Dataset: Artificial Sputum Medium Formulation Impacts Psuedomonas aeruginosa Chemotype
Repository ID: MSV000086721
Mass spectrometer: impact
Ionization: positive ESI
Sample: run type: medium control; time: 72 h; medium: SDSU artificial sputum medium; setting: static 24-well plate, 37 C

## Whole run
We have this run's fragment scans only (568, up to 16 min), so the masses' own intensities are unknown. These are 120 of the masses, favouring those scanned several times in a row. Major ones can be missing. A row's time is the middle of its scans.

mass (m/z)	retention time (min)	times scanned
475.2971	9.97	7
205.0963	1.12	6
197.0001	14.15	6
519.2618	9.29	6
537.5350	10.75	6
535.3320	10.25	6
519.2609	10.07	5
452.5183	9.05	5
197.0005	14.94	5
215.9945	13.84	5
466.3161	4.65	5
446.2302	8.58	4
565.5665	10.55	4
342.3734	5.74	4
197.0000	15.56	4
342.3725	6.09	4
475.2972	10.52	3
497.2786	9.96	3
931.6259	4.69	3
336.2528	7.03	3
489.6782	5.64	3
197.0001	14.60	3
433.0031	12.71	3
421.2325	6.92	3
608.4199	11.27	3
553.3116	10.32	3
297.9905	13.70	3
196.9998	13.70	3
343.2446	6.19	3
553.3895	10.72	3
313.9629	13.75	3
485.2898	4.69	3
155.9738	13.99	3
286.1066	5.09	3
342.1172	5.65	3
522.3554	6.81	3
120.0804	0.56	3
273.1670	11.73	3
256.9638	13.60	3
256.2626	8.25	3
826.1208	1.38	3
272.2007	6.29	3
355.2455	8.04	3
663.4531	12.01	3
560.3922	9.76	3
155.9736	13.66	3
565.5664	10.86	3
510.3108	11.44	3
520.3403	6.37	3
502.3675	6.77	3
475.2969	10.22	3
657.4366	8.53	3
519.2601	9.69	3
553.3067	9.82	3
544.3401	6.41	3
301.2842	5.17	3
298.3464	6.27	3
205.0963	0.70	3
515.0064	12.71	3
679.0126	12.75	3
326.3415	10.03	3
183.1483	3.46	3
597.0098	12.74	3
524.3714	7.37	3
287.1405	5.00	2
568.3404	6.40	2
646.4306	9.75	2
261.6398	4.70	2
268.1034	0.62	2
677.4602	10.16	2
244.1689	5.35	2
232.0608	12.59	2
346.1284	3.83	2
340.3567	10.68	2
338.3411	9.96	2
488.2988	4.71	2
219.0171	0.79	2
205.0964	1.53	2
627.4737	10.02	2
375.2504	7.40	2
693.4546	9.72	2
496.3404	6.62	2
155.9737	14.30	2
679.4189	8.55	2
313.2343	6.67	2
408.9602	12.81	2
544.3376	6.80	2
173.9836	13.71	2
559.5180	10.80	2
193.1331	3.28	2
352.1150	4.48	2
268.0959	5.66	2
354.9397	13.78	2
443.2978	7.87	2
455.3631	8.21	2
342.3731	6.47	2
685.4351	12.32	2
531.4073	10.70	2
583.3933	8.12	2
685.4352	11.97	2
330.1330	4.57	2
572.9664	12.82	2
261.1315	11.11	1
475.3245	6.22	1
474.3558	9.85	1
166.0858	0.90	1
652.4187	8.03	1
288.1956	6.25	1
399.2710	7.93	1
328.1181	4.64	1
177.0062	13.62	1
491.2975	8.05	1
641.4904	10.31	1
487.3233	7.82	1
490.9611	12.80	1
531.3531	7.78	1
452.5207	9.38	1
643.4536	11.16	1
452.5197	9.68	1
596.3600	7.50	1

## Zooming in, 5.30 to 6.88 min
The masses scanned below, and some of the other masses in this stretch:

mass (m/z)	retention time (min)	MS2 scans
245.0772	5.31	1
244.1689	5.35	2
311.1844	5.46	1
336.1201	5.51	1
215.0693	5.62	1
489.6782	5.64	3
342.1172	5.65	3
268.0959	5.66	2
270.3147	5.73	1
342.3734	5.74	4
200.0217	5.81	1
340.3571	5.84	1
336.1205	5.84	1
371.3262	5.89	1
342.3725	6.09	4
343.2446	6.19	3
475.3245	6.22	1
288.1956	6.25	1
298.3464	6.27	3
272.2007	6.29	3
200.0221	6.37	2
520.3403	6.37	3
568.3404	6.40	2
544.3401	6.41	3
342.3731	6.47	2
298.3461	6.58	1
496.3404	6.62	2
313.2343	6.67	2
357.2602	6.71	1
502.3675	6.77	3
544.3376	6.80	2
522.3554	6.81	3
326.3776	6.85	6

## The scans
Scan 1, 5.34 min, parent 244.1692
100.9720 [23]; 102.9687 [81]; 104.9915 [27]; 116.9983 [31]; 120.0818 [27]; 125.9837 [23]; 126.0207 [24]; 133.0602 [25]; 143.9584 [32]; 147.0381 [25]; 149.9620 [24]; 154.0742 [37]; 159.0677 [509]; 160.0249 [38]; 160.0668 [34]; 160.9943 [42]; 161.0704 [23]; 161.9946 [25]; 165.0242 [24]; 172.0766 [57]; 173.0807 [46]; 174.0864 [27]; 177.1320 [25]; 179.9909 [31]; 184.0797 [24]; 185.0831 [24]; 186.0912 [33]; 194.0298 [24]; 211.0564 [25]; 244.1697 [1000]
Ion C16H22NO+, likely [M+H]+ of C16H21NO; structure open. Class: Quinolines and derivatives.
Possible structures for C16H21NO [M+H]+ (probability): 2-(5-methylhexyl)-1H-quinolin-4-one, CC(C)CCCCc1cc(=O)c2ccccc2[nH]1 (19%); HHQ, CCCCCCCc1cc(=O)c2ccccc2[nH]1 (18%); other (63%)
Peak formulas, by exact mass: 159.0677 C10H9NO+•; 172.0766 C11H10NO+ (loss of C5H12); 186.0912 C12H12NO+ (loss of C4H10); 244.1697 C16H22NO+ precursor

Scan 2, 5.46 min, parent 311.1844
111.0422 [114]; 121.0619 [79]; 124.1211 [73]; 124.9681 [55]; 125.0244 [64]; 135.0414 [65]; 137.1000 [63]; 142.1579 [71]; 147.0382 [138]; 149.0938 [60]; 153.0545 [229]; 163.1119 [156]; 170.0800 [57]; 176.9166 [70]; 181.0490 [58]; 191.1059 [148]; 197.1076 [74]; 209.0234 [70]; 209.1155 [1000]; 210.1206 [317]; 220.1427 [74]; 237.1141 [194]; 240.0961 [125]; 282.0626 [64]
Tentative composition C17H27O5+. This scan alone may not settle the call.

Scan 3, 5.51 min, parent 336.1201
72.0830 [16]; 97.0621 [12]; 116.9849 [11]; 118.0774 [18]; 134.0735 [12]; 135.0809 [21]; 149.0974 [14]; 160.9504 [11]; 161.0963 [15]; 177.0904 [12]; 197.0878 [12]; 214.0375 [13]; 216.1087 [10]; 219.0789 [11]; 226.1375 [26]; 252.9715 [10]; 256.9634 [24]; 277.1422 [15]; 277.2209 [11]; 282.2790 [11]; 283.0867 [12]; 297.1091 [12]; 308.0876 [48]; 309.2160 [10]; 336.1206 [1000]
Tentative composition C18H19NNaO4+. This scan alone may not settle the call.

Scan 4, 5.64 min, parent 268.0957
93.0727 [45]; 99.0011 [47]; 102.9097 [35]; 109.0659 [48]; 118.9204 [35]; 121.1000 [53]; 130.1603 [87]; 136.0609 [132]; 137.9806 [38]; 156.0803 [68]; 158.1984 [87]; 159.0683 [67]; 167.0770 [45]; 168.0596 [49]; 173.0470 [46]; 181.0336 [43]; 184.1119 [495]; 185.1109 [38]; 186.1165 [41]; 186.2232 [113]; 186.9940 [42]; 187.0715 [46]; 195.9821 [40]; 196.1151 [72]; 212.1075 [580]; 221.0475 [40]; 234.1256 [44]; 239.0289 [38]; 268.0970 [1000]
Tentative composition C16H14NO3+.
Peak formulas, by exact mass: 156.0803 C11H10N+ (loss of C5H4O3); 159.0683 C10H9NO+•; 184.1119 C13H14N+ (loss of C3O3); 212.1075 C14H14NO+ (loss of C2O2); 268.0970 C16H14NO3+ precursor

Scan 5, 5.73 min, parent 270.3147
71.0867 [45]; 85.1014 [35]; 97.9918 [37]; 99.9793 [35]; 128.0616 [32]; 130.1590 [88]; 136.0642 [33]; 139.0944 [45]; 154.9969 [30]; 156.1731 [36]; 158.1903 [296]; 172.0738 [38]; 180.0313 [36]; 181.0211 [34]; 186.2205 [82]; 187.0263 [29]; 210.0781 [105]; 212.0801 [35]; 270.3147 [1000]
The ion is C18H40N+.

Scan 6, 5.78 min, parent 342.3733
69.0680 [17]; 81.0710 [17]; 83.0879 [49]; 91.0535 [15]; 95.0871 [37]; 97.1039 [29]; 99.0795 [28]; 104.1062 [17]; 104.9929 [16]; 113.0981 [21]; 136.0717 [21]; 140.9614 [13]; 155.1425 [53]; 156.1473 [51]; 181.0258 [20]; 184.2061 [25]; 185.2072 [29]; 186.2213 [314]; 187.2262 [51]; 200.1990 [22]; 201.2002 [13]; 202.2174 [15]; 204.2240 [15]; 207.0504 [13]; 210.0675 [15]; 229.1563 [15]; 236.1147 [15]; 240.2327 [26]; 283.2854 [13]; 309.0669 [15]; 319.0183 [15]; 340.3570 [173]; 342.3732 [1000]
Tentative composition C22H48NO+. This scan alone may not settle the call.
Peak formulas, by exact mass: 99.0795 C6H11O+; 104.1062 C5H14NO+; 155.1425 C10H19O+; 184.2061 C12H26N+ (loss of C10H22O); 186.2213 C12H28N+ (loss of C10H20O); 202.2174 C12H28NO+ (loss of C10H20); 342.3732 C22H48NO+ precursor

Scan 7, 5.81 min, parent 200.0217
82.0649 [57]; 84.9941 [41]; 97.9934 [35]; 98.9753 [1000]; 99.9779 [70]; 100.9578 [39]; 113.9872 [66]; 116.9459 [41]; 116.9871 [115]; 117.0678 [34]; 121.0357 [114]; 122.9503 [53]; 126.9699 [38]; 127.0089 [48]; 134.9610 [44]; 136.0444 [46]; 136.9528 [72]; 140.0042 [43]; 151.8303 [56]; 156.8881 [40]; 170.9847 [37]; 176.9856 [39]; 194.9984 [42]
Likely inorganic or metal-containing ion. This scan alone may not settle the call.

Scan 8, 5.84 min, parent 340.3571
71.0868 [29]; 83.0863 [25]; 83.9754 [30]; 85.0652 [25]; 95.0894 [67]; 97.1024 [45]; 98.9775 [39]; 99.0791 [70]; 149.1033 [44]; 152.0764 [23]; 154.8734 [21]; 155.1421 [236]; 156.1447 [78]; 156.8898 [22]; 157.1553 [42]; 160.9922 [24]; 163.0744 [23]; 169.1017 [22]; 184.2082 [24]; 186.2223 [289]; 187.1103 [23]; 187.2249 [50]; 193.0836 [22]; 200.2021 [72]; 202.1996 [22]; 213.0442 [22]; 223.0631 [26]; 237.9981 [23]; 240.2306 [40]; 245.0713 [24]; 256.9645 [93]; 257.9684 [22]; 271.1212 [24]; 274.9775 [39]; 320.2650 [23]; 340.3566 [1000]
The ion is C22H46NO+.

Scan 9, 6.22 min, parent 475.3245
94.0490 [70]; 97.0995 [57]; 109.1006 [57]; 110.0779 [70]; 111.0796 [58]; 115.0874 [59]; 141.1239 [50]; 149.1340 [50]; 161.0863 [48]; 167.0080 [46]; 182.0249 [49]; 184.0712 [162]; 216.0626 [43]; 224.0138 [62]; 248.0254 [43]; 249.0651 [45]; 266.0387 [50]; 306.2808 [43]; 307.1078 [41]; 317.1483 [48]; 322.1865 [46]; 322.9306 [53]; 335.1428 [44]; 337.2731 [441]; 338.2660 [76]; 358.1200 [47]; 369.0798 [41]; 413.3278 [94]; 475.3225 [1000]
Small ions: 115.0874 C5H11N2O+, 109.1006 C8H13+. Formula: undetermined. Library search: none.

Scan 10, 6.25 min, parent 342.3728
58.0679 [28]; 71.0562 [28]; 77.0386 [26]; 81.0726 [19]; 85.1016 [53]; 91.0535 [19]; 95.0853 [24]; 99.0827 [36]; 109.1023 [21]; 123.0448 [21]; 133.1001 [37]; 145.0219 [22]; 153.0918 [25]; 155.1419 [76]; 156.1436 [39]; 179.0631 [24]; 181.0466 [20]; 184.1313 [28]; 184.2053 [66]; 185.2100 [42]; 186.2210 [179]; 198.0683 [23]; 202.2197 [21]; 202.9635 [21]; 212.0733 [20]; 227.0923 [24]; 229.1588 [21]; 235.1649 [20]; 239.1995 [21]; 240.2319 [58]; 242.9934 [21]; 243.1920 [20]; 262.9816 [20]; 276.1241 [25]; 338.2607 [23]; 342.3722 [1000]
Tentative composition C22H48NO+.

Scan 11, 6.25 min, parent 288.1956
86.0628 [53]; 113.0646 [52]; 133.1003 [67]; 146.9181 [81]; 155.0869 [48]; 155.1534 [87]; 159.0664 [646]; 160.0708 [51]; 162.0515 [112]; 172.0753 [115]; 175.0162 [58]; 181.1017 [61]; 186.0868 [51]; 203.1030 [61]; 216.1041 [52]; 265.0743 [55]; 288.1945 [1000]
The ion is C18H26NO2+.

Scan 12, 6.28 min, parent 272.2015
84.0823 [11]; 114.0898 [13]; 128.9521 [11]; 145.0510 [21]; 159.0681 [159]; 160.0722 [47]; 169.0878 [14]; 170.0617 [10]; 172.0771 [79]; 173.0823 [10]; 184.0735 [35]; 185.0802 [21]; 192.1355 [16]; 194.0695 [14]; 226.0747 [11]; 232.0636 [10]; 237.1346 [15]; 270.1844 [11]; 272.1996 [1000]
Tentative composition C18H26NO+. This scan alone may not settle the call.

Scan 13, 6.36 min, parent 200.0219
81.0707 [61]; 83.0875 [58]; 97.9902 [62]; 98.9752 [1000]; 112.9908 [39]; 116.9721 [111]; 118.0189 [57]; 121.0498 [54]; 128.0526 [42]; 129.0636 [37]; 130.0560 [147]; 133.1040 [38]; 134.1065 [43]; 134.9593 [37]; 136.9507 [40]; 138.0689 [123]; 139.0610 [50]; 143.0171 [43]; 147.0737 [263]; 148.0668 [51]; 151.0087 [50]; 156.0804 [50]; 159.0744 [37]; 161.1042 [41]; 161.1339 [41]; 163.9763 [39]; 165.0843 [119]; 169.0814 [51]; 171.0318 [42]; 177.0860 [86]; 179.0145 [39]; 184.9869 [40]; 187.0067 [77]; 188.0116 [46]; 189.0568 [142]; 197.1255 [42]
Tentative composition C4H10NO6S+.
Peak formulas, by exact mass: 98.9752 H3O4S+ (loss of C4H7NO2); 121.0498 C4H9O4+ (loss of HNO2S)

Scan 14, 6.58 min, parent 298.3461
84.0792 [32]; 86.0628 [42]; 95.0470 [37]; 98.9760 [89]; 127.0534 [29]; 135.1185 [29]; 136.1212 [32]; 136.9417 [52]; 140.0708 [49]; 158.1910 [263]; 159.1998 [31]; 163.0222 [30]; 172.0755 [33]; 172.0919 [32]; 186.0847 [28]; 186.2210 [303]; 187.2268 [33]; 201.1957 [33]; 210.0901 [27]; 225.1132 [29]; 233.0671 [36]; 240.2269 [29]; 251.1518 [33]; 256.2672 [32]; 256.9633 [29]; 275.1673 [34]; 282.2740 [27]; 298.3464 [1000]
The ion is C20H44N+.

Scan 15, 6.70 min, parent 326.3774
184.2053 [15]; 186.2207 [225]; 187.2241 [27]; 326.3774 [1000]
[M]+ of C22H48N; probably Didecyl-dimethylammonium, CCCCCCCCCC[N+](C)(C)CCCCCCCCCC or a near isomer.
Peak formulas, by exact mass: 184.2053 C12H26N+ (loss of C10H22); 186.2207 C12H28N+ (loss of C10H20); 326.3774 C22H48N+ precursor

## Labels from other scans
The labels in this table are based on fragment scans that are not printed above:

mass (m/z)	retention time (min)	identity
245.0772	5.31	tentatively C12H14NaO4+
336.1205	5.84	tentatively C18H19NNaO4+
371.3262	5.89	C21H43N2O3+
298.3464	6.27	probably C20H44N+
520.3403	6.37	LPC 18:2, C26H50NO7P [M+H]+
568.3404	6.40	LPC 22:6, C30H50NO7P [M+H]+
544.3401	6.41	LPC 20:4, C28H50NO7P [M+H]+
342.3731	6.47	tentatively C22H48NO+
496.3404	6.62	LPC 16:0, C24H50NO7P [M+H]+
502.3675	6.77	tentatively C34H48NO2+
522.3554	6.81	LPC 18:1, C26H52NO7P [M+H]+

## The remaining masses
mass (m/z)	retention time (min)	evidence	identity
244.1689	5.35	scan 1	probably C16H21NO [M+H]+
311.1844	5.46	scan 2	tentatively C17H27O5+
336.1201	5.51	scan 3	tentatively C18H19NNaO4+
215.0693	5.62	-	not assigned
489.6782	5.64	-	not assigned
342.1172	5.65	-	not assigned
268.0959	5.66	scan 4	tentatively C16H14NO3+
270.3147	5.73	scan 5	probably C18H40N+
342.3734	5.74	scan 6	tentatively C22H48NO+
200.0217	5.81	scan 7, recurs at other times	probably an inorganic or metal-containing ion (perhaps background, or a peak's tail)
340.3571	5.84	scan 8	probably C22H46NO+
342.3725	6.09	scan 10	tentatively C22H48NO+
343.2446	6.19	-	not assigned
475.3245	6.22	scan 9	not assigned
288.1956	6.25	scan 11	probably C18H26NO2+
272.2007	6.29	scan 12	tentatively C18H26NO+
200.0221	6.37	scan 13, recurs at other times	tentatively C4H10NO6S+ (perhaps background, or a peak's tail)
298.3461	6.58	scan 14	probably C20H44N+
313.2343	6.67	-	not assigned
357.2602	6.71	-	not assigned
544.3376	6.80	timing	probably [M+Na]+ of the molecule that gives 522.3554 (LPC 18:1)
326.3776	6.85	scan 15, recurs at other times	likely Didecyl-dimethylammonium or an isomer, C22H48N [M]+, usually a lab contaminant (perhaps background, or a peak's tail)

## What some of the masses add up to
- At 6.81 min, 2 masses probably come from one molecule, LPC 18:1 (C26H52NO7P): 522.3554 [M+H]+ and 544.3376 [M+Na]+.